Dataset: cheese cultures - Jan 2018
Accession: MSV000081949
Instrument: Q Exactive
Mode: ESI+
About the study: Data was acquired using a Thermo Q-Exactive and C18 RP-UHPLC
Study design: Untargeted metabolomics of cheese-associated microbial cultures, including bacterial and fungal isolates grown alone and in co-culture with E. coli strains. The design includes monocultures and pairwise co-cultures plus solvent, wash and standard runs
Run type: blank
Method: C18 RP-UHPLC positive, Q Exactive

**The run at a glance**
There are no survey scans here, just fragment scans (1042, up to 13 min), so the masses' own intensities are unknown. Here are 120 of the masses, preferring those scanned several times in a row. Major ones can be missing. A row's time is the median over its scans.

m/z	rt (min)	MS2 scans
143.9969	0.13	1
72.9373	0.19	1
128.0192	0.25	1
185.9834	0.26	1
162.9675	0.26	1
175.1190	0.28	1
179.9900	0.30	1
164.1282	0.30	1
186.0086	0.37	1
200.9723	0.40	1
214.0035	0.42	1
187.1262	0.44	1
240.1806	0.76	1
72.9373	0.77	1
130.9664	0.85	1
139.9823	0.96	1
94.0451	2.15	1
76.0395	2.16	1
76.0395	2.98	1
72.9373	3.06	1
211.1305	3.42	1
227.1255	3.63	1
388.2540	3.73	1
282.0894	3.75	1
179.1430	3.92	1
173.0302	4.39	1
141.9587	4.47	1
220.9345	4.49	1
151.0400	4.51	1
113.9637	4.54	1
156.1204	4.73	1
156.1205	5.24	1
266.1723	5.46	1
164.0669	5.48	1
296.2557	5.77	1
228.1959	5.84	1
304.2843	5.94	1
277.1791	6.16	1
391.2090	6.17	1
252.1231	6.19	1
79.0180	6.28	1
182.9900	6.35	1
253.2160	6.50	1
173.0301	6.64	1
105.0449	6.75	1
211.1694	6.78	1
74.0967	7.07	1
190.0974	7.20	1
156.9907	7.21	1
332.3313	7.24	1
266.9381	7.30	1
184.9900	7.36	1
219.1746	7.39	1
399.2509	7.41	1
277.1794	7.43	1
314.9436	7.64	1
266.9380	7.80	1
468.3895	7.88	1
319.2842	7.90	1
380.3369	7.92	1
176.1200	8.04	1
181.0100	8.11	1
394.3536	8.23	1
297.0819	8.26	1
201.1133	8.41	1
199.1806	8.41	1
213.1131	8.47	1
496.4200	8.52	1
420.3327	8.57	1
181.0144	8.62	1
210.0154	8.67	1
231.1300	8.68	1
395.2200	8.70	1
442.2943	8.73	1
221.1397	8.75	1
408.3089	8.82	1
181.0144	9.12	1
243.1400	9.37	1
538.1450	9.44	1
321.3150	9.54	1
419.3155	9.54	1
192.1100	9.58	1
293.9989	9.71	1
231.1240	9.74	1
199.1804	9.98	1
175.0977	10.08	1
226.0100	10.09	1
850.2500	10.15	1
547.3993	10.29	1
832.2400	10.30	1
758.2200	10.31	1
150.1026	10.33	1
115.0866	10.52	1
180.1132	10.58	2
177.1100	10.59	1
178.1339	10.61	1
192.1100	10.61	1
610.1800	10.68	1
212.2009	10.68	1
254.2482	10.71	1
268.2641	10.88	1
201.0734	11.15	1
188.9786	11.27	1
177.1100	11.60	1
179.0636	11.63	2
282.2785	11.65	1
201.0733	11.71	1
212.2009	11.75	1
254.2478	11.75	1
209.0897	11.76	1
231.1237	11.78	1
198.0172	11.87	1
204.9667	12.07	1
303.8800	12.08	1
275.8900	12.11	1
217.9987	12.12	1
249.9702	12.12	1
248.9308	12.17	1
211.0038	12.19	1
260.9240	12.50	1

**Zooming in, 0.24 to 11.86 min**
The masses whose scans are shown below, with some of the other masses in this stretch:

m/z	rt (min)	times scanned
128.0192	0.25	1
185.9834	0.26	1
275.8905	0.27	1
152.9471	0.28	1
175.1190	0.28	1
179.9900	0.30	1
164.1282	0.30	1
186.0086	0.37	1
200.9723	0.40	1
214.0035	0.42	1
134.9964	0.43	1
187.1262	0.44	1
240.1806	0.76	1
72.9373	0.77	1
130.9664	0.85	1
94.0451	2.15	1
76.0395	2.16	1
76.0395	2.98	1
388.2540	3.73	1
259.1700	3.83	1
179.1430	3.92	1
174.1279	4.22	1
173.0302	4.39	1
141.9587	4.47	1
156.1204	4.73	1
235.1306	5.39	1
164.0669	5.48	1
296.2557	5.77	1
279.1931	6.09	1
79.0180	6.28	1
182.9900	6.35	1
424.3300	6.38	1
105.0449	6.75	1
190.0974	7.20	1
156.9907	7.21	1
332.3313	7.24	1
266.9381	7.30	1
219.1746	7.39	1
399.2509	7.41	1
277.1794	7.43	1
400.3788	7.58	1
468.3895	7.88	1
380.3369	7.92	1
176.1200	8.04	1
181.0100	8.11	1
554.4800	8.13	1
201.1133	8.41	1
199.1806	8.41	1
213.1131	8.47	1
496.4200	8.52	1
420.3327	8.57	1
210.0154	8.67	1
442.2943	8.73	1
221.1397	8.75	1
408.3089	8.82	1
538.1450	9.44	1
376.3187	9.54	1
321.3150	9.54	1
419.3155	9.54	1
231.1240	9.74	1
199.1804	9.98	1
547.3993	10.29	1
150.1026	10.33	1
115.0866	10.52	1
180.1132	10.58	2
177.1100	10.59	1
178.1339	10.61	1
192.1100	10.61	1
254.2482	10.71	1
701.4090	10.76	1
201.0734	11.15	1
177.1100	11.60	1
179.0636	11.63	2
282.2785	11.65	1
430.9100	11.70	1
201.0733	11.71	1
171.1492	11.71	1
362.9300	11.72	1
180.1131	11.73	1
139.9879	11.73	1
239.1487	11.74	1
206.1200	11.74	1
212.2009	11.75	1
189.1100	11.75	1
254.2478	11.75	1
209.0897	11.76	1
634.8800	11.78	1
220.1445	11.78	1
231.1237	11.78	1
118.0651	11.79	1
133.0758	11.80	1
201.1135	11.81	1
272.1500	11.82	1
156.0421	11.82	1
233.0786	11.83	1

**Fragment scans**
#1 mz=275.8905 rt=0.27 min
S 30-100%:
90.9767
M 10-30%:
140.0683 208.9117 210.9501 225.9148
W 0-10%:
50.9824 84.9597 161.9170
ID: Reads as inorganic or metal-containing ion.

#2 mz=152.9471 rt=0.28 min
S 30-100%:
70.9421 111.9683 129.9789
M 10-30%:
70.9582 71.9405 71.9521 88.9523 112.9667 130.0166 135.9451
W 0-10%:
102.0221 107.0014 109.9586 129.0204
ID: Reads as inorganic or metal-containing ion.

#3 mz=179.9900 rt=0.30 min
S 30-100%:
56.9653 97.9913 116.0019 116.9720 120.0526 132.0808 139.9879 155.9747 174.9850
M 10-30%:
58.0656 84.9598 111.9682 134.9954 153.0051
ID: Formula: undetermined. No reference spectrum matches.

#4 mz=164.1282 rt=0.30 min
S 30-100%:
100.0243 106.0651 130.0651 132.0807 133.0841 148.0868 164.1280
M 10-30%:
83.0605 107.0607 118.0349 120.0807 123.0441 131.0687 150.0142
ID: Ion formula probably C7H18NO3+. This ion alone may not settle the call. Some main peaks are unassigned, so the spectrum may be mixed.

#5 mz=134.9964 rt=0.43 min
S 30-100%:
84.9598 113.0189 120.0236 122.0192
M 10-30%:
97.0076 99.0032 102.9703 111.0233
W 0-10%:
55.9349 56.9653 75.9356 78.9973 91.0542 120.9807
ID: Probably not a sample metabolite as such: calcium adduct ion, CaC3H6NONa+.

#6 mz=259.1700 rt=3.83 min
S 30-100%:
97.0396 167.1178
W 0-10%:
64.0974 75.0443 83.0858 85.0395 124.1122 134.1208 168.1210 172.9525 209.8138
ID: Formula: undetermined. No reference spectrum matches.

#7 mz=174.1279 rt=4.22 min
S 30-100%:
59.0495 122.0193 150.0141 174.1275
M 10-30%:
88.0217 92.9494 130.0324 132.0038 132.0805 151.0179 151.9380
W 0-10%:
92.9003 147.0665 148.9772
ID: Ion formula probably C12H16N+. The call may need more than this one scan. Some main peaks are unassigned, so the spectrum may be mixed.

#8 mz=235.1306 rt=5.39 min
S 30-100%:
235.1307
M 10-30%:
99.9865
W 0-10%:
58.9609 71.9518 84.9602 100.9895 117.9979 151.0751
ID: Ion formula C12H20NaO3+; adduct and structure open. This ion alone may not settle the call.

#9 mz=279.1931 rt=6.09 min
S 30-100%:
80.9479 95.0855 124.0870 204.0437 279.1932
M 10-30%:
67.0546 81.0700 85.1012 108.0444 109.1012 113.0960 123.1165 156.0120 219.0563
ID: Formula: undetermined. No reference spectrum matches.

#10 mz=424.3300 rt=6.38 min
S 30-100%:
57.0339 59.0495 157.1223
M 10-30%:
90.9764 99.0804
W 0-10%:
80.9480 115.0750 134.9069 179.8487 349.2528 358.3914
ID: Formula: undetermined. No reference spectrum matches.

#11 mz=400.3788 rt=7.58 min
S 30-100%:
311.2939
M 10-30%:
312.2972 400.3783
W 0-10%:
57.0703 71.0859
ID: Likely formula C24H50NO3 ([M]+, ion C24H50NO3+).
Structure candidates for C24H50NO3 [M]+, most likely first: 0.49 2-hydroxyethyl-dimethyl-(2-octadecanoyloxyethyl)azanium, CCCCCCCCCCCCCCCCCC(=O)OCC[N+](C)(C)CCO; 0.51 other
Fragment ions: 400.3783: C24H50NO3+ (precursor); 311.2939: C20H39O2+ (loss of C4H11NO)

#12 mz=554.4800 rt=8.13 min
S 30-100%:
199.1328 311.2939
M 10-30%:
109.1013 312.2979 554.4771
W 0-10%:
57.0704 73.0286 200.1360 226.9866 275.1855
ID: Ranked ion formulas (unconfirmed): C33H64NO5+ 0.45. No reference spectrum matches.

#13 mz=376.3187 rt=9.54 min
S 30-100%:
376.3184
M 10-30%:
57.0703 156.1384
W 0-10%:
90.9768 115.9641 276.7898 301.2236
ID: Formula: undetermined. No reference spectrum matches.

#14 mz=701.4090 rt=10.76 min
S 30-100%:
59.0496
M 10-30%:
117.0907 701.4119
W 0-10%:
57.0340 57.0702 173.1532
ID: Ranked ion formulas (unconfirmed): C36H61O13+ 0.16. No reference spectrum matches.

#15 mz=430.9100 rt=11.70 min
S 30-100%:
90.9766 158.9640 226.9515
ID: Reads as salt cluster ion.

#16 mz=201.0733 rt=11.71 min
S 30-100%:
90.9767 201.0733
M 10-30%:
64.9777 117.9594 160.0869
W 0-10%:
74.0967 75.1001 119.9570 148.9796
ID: Formula: undetermined. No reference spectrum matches.

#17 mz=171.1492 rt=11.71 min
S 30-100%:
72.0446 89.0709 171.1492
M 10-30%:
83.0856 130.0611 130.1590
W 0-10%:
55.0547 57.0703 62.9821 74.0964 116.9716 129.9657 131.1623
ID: Tentatively 3-Cyclohexyl-1,1-dimethylurea, CN(C)C(=O)NC1CCCCC1 (C9H18N2O, [M+H]+).
Structure candidates for C9H18N2O [M+H]+, most likely first: 0.54 3-Cyclohexyl-1,1-dimethylurea, CN(C)C(=O)NC1CCCCC1; 0.46 other
Fragment ions: 171.1492: C9H19N2O+ (precursor); 89.0709: C3H9N2O+ (loss of C6H10); 83.0856: C6H11+ (loss of C3H8N2O); 74.0964: C4H12N+ (loss of C5H7NO); 72.0446: C3H6NO+ (loss of C6H13N); 57.0703: C4H9+ (loss of C5H10N2O); 55.0547: C4H7+ (loss of C5H12N2O)

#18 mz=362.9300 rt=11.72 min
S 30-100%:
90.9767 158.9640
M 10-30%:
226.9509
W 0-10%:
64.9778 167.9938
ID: Reads as salt cluster ion.

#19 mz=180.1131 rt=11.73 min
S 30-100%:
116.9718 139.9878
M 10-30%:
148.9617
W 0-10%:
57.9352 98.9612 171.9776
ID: Reads as inorganic or metal-containing ion.

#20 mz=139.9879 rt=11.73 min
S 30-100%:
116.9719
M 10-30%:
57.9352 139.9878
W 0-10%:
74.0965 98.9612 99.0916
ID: Probably not a sample metabolite as such: nickel adduct ion, NiC4H6N2+.

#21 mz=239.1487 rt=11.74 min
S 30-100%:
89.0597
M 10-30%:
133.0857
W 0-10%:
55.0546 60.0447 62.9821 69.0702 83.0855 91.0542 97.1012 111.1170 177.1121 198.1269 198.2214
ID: Likely pentaethylene glycol, OCCOCCOCCOCCOCCO (C10H22O6, [M+H]+).
Structure candidates for C10H22O6 [M+H]+, most likely first: 0.72 pentaethylene glycol, OCCOCCOCCOCCOCCO; 0.28 other
Fragment ions: 133.0857: C6H13O3+ (piece *CCOCCOCCO); 97.1012: C7H13+; 91.0542: C7H7+; 89.0597: C4H9O2+ (piece *CCOCCO); 83.0855: C6H11+; 69.0702: C5H9+

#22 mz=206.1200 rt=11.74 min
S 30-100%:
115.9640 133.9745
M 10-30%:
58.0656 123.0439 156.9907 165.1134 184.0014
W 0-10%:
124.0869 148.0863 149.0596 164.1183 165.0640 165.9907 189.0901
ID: Formula: undetermined. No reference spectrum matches.

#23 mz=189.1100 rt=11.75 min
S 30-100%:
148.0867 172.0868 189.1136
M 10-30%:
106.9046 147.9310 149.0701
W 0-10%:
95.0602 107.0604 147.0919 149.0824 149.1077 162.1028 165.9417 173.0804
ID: Formula: undetermined. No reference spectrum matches.

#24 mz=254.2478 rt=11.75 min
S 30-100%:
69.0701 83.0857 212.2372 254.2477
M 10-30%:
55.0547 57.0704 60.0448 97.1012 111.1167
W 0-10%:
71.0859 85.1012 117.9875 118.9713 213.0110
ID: Likely formula C16H31NO ([M+H]+, ion C16H32NO+).
Fragment ions: 254.2477: C16H32NO+ (precursor); 212.2372: C14H30N+ (loss of C2H2O); 111.1167: C8H15+ (loss of C8H17NO); 97.1012: C7H13+ (loss of C9H19NO); 85.1012: C6H13+ (loss of C10H19NO); 83.0857: C6H11+ (loss of C10H21NO); 71.0859: C5H11+ (loss of C11H21NO); 69.0701: C5H9+ (loss of C11H23NO); 60.0448: C2H6NO+ (loss of C14H26); 57.0704: C4H9+ (loss of C12H23NO); 55.0547: C4H7+ (loss of C12H25NO)

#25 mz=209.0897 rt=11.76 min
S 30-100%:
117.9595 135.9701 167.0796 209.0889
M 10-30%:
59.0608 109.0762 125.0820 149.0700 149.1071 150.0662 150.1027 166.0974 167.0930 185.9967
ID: Ion formula C8H14N2NaO3+; adduct and structure open. This ion alone may not settle the call.

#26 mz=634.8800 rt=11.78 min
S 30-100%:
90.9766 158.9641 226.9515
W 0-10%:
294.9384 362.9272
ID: Reads as salt cluster ion.

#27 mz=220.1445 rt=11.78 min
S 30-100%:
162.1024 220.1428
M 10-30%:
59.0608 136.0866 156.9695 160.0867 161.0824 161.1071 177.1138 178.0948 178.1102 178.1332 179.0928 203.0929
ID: Mass differences fit C2H2O to 178.1332. Formula: undetermined. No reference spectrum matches.

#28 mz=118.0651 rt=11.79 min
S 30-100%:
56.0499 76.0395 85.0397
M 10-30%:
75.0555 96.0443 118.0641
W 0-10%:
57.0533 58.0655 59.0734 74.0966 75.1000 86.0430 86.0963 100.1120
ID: Ion formula probably C8H8N+.

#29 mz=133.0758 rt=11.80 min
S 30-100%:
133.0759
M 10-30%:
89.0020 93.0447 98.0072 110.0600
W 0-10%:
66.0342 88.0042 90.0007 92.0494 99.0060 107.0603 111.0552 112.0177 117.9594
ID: Formula: undetermined. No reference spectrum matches.

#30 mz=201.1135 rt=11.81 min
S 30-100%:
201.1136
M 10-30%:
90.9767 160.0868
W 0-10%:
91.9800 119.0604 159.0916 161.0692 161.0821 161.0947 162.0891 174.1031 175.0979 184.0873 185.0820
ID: Ion formula probably C11H13N4+. The call may need more than this one scan.
Fragment ions: 201.1136: C11H13N4+ (precursor); 185.0820: C10H9N4+ (loss of CH4); 184.0873: C11H10N3+ (loss of NH3); 175.0979: C9H11N4+ (loss of C2H2); 174.1031: C10H12N3+ (loss of HCN); 162.0891: C8H10N4+•; 161.0947: C9H11N3+•; 161.0821: C8H9N4+ (loss of C3H4); 160.0868: C9H10N3+ (loss of C2H3N); 159.0916: C10H11N2+ (loss of CH2N2); 119.0604: C7H7N2+ (loss of C4H6N2)

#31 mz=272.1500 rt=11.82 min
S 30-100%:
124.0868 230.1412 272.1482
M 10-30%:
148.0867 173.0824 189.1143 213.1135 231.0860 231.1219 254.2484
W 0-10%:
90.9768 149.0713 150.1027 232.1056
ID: Formula: undetermined. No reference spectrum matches.

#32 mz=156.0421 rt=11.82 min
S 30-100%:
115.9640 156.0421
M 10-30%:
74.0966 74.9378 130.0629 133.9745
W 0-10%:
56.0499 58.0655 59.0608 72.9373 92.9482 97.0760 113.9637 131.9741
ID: Reads as inorganic or metal-containing ion.

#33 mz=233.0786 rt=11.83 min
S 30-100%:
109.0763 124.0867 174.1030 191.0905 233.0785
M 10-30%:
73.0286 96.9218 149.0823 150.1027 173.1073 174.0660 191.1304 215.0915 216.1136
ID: Formula: undetermined. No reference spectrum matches.

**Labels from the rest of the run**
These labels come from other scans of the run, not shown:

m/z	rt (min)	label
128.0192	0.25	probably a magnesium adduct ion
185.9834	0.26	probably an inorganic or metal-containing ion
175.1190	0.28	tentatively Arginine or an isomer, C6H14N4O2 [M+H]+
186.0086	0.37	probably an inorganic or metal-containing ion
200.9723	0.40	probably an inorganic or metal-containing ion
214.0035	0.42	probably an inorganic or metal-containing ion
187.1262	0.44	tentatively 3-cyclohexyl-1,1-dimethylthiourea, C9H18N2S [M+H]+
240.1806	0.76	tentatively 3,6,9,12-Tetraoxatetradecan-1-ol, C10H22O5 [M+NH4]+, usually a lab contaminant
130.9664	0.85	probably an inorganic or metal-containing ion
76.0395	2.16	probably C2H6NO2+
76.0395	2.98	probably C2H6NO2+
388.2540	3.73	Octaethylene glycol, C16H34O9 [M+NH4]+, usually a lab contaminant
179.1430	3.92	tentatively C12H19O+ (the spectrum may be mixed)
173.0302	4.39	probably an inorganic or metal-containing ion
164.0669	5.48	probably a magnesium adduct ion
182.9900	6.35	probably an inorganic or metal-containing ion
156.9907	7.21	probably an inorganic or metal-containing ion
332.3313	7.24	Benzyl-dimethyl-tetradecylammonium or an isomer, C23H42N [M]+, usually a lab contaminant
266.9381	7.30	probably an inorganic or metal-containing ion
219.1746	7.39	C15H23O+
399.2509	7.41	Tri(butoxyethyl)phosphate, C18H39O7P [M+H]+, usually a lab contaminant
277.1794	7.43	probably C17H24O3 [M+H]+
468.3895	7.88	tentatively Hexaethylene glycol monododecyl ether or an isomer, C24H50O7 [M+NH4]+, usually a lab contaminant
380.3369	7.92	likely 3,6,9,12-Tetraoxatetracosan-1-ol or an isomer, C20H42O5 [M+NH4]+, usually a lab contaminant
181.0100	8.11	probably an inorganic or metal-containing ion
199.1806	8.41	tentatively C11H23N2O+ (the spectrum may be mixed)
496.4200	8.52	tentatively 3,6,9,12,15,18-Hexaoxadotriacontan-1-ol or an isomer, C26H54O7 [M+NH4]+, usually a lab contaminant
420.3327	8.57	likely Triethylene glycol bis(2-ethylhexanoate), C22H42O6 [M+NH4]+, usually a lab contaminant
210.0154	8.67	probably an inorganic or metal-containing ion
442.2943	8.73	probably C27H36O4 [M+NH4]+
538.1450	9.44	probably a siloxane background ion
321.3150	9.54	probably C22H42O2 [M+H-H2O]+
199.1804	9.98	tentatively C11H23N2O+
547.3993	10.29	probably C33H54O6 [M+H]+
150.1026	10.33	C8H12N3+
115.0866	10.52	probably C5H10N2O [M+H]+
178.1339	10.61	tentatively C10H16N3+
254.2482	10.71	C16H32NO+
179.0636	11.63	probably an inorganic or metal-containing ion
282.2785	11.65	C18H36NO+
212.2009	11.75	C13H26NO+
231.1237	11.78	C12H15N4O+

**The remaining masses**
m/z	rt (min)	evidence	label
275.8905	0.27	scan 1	probably an inorganic or metal-containing ion
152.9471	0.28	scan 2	probably an inorganic or metal-containing ion
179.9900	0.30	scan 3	unlabelled
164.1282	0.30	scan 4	tentatively C7H18NO3+ (the spectrum may be mixed)
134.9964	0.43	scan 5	probably a calcium adduct ion
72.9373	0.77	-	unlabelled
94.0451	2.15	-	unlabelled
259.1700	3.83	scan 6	unlabelled
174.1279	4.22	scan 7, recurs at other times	tentatively C12H16N+ (the spectrum may be mixed) (perhaps background, or a peak's tail)
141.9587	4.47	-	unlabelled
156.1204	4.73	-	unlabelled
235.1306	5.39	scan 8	probably C12H20NaO3+
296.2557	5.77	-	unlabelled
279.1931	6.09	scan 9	unlabelled
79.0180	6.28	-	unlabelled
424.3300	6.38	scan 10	unlabelled
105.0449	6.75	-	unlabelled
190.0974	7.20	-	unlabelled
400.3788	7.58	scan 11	probably C24H50NO3 [M]+
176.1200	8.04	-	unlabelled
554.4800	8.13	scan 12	unlabelled
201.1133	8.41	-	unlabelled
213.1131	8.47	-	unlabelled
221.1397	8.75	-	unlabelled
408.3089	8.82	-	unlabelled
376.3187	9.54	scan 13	unlabelled
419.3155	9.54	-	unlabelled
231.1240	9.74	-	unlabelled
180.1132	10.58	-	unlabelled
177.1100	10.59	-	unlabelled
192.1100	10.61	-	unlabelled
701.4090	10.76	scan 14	unlabelled
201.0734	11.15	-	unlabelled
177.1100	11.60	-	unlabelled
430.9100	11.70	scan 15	probably a salt cluster ion
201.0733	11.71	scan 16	unlabelled
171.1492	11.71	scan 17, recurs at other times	tentatively 3-Cyclohexyl-1,1-dimethylurea, C9H18N2O [M+H]+ (perhaps background, or a peak's tail)
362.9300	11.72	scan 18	probably a salt cluster ion
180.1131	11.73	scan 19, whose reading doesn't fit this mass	unlabelled
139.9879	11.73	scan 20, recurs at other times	probably a nickel adduct ion (perhaps background, or a peak's tail)
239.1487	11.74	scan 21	likely pentaethylene glycol, C10H22O6 [M+H]+, usually a lab contaminant
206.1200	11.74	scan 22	unlabelled
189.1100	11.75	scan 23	unlabelled
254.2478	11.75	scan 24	probably C16H31NO [M+H]+
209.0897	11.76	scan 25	probably C8H14N2NaO3+
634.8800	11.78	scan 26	probably a salt cluster ion
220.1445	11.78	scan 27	unlabelled
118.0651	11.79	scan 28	tentatively C8H8N+
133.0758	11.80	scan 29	unlabelled
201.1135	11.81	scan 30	tentatively C11H13N4+
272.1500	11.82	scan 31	unlabelled
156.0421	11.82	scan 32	probably an inorganic or metal-containing ion
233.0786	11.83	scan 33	unlabelled